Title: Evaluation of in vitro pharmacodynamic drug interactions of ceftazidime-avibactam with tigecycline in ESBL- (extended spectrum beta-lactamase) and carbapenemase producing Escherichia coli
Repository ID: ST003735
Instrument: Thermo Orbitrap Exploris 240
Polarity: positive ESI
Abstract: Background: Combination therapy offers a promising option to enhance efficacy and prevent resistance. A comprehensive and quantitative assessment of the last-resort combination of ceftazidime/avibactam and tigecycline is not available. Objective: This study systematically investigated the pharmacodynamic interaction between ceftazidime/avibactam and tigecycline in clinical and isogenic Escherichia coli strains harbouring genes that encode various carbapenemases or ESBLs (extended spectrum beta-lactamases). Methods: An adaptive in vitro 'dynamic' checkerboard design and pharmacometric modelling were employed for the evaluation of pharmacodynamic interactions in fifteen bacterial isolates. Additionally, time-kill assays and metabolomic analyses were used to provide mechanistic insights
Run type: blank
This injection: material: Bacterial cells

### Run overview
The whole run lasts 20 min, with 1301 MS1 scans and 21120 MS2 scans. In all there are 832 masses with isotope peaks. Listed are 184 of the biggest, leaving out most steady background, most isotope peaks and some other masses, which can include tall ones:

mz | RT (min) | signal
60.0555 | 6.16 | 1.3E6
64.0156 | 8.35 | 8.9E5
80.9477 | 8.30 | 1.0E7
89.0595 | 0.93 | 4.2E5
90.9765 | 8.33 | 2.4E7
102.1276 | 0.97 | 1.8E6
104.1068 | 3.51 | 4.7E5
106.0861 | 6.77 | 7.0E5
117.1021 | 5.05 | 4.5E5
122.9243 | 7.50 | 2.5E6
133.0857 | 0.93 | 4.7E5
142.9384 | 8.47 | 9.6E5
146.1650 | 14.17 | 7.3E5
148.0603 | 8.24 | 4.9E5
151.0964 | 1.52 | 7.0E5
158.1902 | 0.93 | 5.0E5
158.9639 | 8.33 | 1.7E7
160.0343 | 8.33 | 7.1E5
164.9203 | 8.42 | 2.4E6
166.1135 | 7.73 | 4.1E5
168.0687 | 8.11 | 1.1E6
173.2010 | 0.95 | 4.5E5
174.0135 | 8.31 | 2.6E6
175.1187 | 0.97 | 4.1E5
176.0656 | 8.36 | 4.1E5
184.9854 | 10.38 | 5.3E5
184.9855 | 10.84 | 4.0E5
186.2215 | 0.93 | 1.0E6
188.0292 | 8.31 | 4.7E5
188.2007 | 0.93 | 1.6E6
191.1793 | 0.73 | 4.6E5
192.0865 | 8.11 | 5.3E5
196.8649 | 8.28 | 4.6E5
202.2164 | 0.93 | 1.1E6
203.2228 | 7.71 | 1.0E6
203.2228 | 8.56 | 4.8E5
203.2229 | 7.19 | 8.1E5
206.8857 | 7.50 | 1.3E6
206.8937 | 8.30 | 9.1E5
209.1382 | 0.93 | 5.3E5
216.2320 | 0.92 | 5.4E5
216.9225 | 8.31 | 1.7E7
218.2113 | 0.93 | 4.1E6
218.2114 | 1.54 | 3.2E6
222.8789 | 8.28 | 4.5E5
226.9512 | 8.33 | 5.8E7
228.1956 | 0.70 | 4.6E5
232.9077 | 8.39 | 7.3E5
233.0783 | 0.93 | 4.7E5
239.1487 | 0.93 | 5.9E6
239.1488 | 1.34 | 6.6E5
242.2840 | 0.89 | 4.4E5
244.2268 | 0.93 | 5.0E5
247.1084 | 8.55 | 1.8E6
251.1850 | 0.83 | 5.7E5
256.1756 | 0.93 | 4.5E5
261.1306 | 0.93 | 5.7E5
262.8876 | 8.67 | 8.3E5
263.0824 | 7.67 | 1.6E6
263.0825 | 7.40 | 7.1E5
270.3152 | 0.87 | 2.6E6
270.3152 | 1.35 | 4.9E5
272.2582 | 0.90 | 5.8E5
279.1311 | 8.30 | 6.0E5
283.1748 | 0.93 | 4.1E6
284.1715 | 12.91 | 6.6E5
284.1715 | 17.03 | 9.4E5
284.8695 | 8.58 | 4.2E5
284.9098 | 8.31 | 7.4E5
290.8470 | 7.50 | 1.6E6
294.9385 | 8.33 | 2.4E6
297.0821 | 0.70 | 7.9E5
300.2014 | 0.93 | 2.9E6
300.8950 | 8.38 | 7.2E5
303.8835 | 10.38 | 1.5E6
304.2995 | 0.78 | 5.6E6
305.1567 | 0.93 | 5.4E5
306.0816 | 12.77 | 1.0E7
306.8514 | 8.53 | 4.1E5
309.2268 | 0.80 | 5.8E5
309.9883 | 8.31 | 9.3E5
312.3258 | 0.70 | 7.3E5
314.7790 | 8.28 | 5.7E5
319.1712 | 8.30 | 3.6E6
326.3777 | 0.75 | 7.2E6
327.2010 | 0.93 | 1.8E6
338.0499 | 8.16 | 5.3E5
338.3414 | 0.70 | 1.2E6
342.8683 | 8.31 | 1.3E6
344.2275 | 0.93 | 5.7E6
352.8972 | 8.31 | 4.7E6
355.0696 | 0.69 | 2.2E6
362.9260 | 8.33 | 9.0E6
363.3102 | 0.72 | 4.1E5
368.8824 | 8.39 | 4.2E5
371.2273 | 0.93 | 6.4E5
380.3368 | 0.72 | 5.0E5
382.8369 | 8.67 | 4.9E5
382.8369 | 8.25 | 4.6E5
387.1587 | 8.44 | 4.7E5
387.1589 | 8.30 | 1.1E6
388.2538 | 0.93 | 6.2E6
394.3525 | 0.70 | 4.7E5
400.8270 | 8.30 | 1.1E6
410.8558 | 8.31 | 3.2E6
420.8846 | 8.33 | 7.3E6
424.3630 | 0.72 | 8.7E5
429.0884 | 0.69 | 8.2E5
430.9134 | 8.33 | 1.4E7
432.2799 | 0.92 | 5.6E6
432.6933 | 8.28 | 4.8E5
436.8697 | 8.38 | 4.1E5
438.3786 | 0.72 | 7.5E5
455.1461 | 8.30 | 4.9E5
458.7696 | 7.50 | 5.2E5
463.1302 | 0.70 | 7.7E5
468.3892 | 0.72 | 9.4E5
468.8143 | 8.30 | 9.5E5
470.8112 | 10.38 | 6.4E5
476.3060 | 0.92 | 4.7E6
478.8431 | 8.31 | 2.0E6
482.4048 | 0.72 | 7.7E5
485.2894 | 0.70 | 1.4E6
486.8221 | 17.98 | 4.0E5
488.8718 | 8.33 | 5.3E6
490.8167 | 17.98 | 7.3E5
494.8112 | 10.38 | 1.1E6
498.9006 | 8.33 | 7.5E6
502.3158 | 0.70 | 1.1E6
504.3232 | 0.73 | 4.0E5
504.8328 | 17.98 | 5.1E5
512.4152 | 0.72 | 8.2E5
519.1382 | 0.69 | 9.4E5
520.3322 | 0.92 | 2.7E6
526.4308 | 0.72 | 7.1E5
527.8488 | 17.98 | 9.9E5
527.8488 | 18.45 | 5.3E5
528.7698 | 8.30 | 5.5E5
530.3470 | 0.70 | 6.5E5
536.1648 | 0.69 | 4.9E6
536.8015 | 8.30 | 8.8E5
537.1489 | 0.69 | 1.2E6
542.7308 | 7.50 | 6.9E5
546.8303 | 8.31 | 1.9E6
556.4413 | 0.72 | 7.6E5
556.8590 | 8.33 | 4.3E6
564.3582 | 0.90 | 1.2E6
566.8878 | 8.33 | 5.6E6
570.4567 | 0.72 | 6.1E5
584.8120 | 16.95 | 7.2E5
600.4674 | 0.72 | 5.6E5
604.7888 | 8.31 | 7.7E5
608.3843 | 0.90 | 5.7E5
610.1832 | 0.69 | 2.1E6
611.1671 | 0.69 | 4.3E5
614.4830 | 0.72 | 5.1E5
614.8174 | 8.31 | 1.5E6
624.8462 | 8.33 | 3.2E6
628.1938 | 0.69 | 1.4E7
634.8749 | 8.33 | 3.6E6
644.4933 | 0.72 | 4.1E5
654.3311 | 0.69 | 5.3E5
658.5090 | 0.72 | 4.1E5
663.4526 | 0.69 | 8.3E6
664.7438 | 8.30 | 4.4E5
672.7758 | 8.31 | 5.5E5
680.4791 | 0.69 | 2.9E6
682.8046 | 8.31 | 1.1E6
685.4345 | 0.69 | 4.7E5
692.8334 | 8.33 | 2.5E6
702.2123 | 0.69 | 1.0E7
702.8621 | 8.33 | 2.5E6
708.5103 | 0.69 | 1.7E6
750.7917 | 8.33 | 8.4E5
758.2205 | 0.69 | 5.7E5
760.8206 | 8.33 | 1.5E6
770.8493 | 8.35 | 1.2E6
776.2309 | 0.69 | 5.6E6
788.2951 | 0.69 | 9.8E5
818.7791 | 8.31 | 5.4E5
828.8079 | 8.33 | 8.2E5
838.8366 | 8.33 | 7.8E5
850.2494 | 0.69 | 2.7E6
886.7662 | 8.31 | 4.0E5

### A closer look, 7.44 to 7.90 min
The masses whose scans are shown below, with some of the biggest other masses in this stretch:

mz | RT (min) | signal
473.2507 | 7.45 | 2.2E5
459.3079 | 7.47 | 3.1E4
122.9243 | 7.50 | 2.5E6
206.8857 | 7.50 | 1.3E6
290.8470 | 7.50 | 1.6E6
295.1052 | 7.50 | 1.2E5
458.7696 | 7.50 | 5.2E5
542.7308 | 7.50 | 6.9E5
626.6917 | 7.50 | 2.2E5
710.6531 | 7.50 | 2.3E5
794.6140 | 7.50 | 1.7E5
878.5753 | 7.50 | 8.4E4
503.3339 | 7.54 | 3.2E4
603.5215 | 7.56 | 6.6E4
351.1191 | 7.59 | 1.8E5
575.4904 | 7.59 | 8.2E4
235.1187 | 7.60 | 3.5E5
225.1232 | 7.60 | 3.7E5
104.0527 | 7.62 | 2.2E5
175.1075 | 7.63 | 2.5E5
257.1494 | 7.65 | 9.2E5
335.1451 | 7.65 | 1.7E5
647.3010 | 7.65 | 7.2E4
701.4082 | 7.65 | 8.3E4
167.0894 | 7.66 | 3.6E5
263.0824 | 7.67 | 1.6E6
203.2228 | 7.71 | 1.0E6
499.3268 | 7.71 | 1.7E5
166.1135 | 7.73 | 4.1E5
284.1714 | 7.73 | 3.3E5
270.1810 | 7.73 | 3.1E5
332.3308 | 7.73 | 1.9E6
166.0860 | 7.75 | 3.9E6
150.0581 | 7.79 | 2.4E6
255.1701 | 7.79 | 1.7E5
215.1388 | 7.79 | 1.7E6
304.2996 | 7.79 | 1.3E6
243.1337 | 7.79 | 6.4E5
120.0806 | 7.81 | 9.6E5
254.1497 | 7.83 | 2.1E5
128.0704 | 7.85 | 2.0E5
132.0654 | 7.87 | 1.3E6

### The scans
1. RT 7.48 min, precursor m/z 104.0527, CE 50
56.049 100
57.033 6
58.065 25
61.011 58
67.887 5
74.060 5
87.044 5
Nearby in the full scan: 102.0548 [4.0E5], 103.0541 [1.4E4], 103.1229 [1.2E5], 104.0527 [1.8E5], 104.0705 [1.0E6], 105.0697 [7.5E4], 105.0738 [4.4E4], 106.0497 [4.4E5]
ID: The ion is C4H10NS+. Possibly formed in the source.
Fragment ions:
- 61.011 = C2H5S+ (loss of C2H5N)
- 58.065 = C3H8N+ (loss of CH2S)
- 56.049 = C3H6N+ (loss of CH4S)

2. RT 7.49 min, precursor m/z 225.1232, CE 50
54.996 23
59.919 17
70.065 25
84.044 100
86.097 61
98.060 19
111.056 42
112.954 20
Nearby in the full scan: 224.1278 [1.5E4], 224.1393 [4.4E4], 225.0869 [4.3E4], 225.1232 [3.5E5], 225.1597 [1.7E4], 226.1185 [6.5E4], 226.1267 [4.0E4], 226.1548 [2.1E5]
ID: The ion is C11H17N2O3+.
Fragment ions:
- 111.056 = C5H7N2O+
- 98.060 = C5H8NO+
- 86.097 = C5H12N+
- 84.044 = C4H6NO+
- 70.065 = C4H8N+
Possible structures (probability):
- CC(C)CC1NC(=O)C2CC(=O)CN2C1=O as [M+H]+ (in silico) 0.04
- CC(C)CC1NC(=O)C(CCC(=O)O)NC1=O as [M+H-H2O]+ 0.03
- Pyroglutamylleucine, CC(C)CC(NC(=O)C1CCC(=O)N1)C(=O)O as [M+H-H2O]+ 0.03
- none of these 0.90

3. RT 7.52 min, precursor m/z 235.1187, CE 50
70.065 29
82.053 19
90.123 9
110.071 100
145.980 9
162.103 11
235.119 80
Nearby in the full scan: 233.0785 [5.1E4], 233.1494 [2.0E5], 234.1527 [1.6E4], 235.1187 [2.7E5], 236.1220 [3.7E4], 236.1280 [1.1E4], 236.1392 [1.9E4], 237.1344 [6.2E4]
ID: The ion is C11H15N4O2+. Class: Carboxylic acids and derivatives.
Fragment ions:
- 235.119 = C11H15N4O2+ (precursor)
- 162.103 = C9H12N3+ (loss of C2H3NO2)
- 110.071 = C5H8N3+
- 70.065 = C4H8N+

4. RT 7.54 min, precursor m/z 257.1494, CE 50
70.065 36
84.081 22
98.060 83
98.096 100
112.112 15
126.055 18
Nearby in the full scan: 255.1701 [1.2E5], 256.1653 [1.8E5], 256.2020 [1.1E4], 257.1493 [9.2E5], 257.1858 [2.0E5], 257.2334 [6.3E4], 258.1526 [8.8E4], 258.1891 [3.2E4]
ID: Likely formula C12H20N2O4 ([M+H]+, ion C12H21N2O4+). Class: Carboxylic acids and derivatives.
Fragment ions:
- 126.055 = C6H8NO2+
- 112.112 = C7H14N+
- 98.096 = C6H12N+
- 98.060 = C5H8NO+
- 84.081 = C5H10N+
- 70.065 = C4H8N+
Possible structures for C12H20N2O4 [M+H]+ (probability):
- CCC(C)C(NC(=O)CN1CCCC1=O)C(=O)O 0.10
- CC(C)CC(NC(=O)C1CCCN1C=O)C(=O)O (in silico) 0.06
- CCC(C)C(NC(=O)C1CCCN1C=O)C(=O)O (in silico) 0.05
- CC(C)CC(NC(=O)CN1CCCC1=O)C(=O)O 0.03
- none of these 0.76

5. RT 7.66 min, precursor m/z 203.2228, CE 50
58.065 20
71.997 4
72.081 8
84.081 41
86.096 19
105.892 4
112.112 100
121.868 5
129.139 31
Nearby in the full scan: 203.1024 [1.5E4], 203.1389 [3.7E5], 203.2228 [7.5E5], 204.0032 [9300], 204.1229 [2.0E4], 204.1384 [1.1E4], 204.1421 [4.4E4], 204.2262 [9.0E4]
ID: Spermine, C10H26N4, [M+H]+, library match (level 2). SMILES C(N)CCNCCCCNCCCN. Class: Organic nitrogen compounds > Organonitrogen compounds.
Fragment ions:
- 129.139 = C7H17N2+ (loss of C3H10N2)
- 84.081 = C5H10N+
- 72.081 = C4H10N+
- 58.065 = C3H8N+

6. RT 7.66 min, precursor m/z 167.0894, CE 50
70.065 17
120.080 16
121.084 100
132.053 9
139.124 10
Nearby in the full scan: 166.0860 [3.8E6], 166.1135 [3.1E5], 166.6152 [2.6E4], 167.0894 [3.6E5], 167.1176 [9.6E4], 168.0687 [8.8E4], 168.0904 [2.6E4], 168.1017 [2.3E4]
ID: The ion is C9H12NO2+. The selected precursor is its M+1 isotope peak.

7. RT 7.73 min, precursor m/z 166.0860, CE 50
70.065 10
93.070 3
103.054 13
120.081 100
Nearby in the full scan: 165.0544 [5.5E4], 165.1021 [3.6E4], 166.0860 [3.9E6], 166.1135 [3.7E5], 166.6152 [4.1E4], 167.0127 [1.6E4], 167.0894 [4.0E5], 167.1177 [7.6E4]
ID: C9H11NO2, seen as [M+H]+. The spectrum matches Phenylalanine, NC(Cc1ccccc1)C(=O)O (MSI level 2). Belongs to Organic acids and derivatives > Carboxylic acids and derivatives.
Fragment ions:
- 120.081 = C8H10N+ (loss of CH2O2)
- 103.054 = C8H7+ (loss of CH5NO2)
- 93.070 = C7H9+ (loss of C2H3NO2)

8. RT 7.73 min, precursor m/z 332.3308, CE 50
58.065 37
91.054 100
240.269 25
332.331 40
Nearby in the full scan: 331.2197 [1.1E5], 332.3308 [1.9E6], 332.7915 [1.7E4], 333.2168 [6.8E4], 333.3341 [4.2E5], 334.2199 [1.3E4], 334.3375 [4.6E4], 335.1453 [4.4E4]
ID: The ion is C23H42N+. Class: Benzene and substituted derivatives.
Fragment ions:
- 332.331 = C23H42N+ (precursor)
- 240.269 = C16H34N+ (loss of C7H8)
- 91.054 = C7H7+
- 58.065 = C3H8N+

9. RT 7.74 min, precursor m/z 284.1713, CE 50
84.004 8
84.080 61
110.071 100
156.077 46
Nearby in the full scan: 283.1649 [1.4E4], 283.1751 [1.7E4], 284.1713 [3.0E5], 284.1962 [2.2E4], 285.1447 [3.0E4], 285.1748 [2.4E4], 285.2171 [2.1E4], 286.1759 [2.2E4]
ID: Likely lysylhistidine, NCCCCC(N)C(=O)NC(Cc1cnc[nH]1)C(=O)O or a close isomer (C12H21N5O3, [M+H]+). Class: Carboxylic acids and derivatives.
Fragment ions:
- 156.077 = C6H10N3O2+
- 110.071 = C5H8N3+
- 84.080 = C5H10N+

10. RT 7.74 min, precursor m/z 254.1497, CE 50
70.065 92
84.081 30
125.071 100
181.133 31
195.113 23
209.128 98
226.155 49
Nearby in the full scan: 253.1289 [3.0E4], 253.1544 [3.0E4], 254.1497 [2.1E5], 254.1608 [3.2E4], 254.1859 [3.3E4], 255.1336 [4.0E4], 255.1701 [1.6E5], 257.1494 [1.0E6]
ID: The ion is C12H20N3O3+. Class: Carboxylic acids and derivatives.
Fragment ions:
- 226.155 = C11H20N3O2+ (loss of CO)
- 209.128 = C11H17N2O2+ (loss of CH3NO)
- 195.113 = C10H15N2O2+ (loss of C2H5NO)
- 181.133 = C10H17N2O+ (loss of C2H3NO2)
- 125.071 = C6H9N2O+
- 84.081 = C5H10N+
- 70.065 = C4H8N+

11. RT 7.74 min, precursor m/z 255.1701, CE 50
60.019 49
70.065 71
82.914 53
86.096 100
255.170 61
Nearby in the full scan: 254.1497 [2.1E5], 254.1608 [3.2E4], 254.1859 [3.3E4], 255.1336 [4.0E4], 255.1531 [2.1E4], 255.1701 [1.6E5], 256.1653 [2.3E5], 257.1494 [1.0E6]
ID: The ion is C13H23N2O3+. This ion alone may not settle the call.
Fragment ions:
- 255.170 = C13H23N2O3+ (precursor)
- 86.096 = C5H12N+
- 70.065 = C4H8N+

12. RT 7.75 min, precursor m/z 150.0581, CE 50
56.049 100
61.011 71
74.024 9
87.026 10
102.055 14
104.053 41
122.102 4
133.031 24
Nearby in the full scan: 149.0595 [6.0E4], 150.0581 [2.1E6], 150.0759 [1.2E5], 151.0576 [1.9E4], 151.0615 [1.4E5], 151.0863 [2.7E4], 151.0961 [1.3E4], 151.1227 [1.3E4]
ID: Putatively Methionine (C5H11NO2S, [M+H]+): CSCCC(N)C(=O)O. Belongs to Carboxylic acids and derivatives.
Fragment ions:
- 133.031 = C5H9O2S+ (loss of NH3)
- 104.053 = C4H10NS+ (loss of CH2O2)
- 102.055 = C4H8NO2+ (loss of CH4S)
- 87.026 = C4H7S+ (loss of CH5NO2)
- 74.024 = C2H4NO2+ (loss of C3H8S)
- 61.011 = C2H5S+ (loss of C3H7NO2)
- 56.049 = C3H6N+ (loss of C2H6O2S)

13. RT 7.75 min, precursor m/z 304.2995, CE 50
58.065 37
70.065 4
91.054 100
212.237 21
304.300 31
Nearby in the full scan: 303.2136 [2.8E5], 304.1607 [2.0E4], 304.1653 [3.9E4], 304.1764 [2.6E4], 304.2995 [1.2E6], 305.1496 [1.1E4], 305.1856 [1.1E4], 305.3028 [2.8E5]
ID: The ion is C21H38N+. Class: Benzene and substituted derivatives.
Fragment ions:
- 304.300 = C21H38N+ (precursor)
- 212.237 = C14H30N+ (loss of C7H8)
- 91.054 = C7H7+
- 58.065 = C3H8N+

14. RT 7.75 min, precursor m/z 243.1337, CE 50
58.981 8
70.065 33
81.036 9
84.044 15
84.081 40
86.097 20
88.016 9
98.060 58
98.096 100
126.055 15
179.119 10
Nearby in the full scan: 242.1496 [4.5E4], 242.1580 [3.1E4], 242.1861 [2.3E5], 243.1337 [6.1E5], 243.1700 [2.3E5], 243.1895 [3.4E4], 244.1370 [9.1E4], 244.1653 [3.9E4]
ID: The ion is C11H19N2O4+.
Fragment ions:
- 126.055 = C6H8NO2+
- 98.096 = C6H12N+
- 98.060 = C5H8NO+
- 86.097 = C5H12N+
- 84.081 = C5H10N+
- 84.044 = C4H6NO+
- 70.065 = C4H8N+

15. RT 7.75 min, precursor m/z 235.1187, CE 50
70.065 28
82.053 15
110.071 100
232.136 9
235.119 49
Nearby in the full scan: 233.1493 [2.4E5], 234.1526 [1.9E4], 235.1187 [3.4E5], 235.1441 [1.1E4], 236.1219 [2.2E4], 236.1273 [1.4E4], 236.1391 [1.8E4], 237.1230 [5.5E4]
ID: Cyclo(his-pro), O=C1C(Cc2cnc[nH]2)N=C(O)C2CCCN12; C11H14N4O2, [M+H]+. No standard was run. Class: Carboxylic acids and derivatives.
Fragment ions:
- 235.119 = C11H15N4O2+ (precursor)
- 110.071 = C5H8N3+ histidine immonium
- 70.065 = C4H8N+ pyrrolinium (proline/pyrrolidine immonium)
Possible structures for C11H14N4O2 [M+H]+ (probability):
- Cyclo(his-pro), O=C1C(Cc2cnc[nH]2)N=C(O)C2CCCN12 0.96
- none of these 0.04

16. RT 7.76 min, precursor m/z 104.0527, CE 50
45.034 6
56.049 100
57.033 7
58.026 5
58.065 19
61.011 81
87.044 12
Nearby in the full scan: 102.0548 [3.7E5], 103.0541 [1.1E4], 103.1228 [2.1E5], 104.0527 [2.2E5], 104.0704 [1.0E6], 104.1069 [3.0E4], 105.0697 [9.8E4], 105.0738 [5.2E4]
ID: The ion is C4H10NS+. Possibly formed in the source.
Fragment ions:
- 61.011 = C2H5S+ (loss of C2H5N)
- 58.065 = C3H8N+ (loss of CH2S)
- 56.049 = C3H6N+ (loss of CH4S)

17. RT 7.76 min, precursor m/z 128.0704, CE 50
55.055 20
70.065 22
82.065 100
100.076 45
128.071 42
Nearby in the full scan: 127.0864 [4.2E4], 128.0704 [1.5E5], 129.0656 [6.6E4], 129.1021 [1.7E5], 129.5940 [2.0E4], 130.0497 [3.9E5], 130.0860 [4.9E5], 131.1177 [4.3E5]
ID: The ion is C6H10NO2+.
Fragment ions:
- 128.071 = C6H10NO2+ (precursor)
- 100.076 = C5H10NO+ (loss of CO)
- 82.065 = C5H8N+ (loss of CH2O2)
- 70.065 = C4H8N+ (loss of C2H2O2)
- 55.055 = C4H7+ (loss of C2H3NO2)
Possible structures (probability):
- O=C(O)C1=NCCCC1 as [M+H]+ 0.31
- Isoguvacine, O=C(O)C1=CCNCC1 as [M+H]+ 0.07
- O=C(O)C1CCC(O)CN1 as [M+H-H2O]+ 0.04
- 4-Methylene-proline, C=C1CNC(C(=O)O)C1 as [M+H]+ 0.04
- none of these 0.54

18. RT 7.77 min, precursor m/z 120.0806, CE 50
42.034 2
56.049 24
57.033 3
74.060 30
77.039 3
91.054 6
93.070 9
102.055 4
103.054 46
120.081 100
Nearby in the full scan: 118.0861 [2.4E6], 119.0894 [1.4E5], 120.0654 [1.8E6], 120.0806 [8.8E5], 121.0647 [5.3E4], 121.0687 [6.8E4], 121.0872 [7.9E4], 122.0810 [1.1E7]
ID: The ion is C8H10N+. Possibly formed in the source.
Fragment ions:
- 120.081 = C8H10N+ (precursor)
- 103.054 = C8H7+ (loss of NH3)
- 93.070 = C7H9+ (loss of HCN)
- 91.054 = C7H7+ (loss of CH3N)
- 77.039 = C6H5+ (loss of C2H5N)
- 56.049 = C3H6N+ (loss of C5H4)

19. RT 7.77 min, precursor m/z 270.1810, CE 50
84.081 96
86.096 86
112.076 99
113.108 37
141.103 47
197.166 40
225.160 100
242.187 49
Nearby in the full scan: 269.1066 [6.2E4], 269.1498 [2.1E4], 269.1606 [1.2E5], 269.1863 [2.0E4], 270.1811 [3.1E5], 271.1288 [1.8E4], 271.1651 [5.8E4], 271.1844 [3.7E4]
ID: The ion is C13H24N3O3+. Class: Carboxylic acids and derivatives.
Fragment ions:
- 242.187 = C12H24N3O2+ (loss of CO)
- 225.160 = C12H21N2O2+ (loss of CH3NO)
- 197.166 = C11H21N2O+ (loss of C2H3NO2)
- 141.103 = C7H13N2O+
- 113.108 = C6H13N2+
- 112.076 = C6H10NO+
- 86.096 = C5H12N+
- 84.081 = C5H10N+

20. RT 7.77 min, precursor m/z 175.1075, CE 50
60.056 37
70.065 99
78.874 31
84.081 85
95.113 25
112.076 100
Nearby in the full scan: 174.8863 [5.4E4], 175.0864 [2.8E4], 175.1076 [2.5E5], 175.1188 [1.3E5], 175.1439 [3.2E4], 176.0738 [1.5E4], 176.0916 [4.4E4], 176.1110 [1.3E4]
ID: The ion is C7H15N2O3+. Class: Carboxylic acids and derivatives.
Fragment ions:
- 112.076 = C6H10NO+ (loss of CH5NO2)
- 84.081 = C5H10N+ (loss of C2H5NO3)
- 70.065 = C4H8N+
Possible structures for C7H14N2O3 [M+H]+ (probability):
- N-epsilon-Formyl-L-lysine, NC(CCCCNC=O)C(=O)O 0.13
- none of these 0.87

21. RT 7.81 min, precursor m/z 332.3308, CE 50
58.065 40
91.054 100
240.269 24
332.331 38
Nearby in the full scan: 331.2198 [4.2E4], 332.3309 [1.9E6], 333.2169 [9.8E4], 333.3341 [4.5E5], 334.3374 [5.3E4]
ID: The ion is C23H42N+. Class: Benzene and substituted derivatives.
Fragment ions:
- 332.331 = C23H42N+ (precursor)
- 240.269 = C16H34N+ (loss of C7H8)
- 91.054 = C7H7+
- 58.065 = C3H8N+

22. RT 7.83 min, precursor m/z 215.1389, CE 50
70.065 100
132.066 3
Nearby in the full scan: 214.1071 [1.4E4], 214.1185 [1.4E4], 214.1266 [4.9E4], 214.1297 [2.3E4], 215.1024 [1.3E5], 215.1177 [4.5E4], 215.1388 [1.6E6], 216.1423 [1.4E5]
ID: Likely H-Pro-Val-OH, CC(C)C(NC(=O)C1CCCN1)C(=O)O or a close isomer (C10H18N2O3, [M+H]+). Class: Carboxylic acids and derivatives.
Fragment ions:
- 70.065 = C4H8N+

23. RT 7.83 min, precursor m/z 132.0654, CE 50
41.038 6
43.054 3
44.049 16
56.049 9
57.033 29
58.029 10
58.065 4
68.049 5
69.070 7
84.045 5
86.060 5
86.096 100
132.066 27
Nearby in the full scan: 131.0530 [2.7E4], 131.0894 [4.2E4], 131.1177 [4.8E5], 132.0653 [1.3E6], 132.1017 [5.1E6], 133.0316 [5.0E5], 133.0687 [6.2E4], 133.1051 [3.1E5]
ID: The ion is C5H10NO3+. Much of the strong signal is not assigned to this ion. The spectrum may be mixed.

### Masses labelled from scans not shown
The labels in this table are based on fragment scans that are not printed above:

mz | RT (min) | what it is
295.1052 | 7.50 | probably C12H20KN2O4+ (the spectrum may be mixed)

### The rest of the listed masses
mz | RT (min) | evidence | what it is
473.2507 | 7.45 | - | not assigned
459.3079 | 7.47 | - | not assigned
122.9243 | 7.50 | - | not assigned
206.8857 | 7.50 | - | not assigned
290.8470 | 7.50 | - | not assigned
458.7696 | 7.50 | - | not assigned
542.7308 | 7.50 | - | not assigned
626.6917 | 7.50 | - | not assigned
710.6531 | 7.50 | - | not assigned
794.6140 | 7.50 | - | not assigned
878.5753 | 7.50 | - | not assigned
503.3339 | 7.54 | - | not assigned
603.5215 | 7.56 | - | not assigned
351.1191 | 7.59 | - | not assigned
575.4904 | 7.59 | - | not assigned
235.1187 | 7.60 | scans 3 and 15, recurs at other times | Cyclo(his-pro), C11H14N4O2 [M+H]+ (perhaps background, or a peak's tail)
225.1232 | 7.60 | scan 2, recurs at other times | C11H17N2O3+ (perhaps background, or a peak's tail)
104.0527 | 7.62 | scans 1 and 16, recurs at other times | C4H10NS+ (perhaps background, or a peak's tail)
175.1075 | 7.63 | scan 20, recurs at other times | C7H15N2O3+ (perhaps background, or a peak's tail)
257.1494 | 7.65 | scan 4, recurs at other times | probably C12H20N2O4 [M+H]+ (perhaps background, or a peak's tail)
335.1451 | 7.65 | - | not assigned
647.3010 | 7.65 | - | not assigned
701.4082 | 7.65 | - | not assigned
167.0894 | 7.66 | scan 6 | perhaps an isotope peak of C9H12NO2+
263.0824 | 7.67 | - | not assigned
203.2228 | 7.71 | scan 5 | putatively Spermine, C10H26N4 [M+H]+
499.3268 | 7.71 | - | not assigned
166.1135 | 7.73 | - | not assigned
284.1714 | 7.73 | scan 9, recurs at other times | likely lysylhistidine or an isomer, C12H21N5O3 [M+H]+ (perhaps background, or a peak's tail)
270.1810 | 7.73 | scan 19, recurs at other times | C13H24N3O3+ (perhaps background, or a peak's tail)
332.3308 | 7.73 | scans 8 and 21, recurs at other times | C23H42N+ (perhaps background, or a peak's tail)
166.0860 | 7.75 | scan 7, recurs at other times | putatively Phenylalanine, C9H11NO2 [M+H]+ (perhaps background, or a peak's tail)
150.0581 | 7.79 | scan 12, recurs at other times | putatively Methionine, C5H11NO2S [M+H]+ (perhaps background, or a peak's tail)
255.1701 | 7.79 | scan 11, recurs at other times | probably C13H23N2O3+ (perhaps background, or a peak's tail)
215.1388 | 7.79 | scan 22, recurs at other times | likely H-Pro-Val-OH or an isomer, C10H18N2O3 [M+H]+ (perhaps background, or a peak's tail)
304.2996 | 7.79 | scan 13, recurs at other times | C21H38N+ (perhaps background, or a peak's tail)
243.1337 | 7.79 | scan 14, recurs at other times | C11H19N2O4+ (perhaps background, or a peak's tail)
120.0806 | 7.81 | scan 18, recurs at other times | C8H10N+ (perhaps background, or a peak's tail)
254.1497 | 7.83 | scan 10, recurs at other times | C12H20N3O3+ (perhaps background, or a peak's tail)
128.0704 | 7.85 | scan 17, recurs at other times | C6H10NO2+ (perhaps background, or a peak's tail)
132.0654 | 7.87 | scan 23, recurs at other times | probably C5H10NO3+ (the spectrum may be mixed) (perhaps background, or a peak's tail)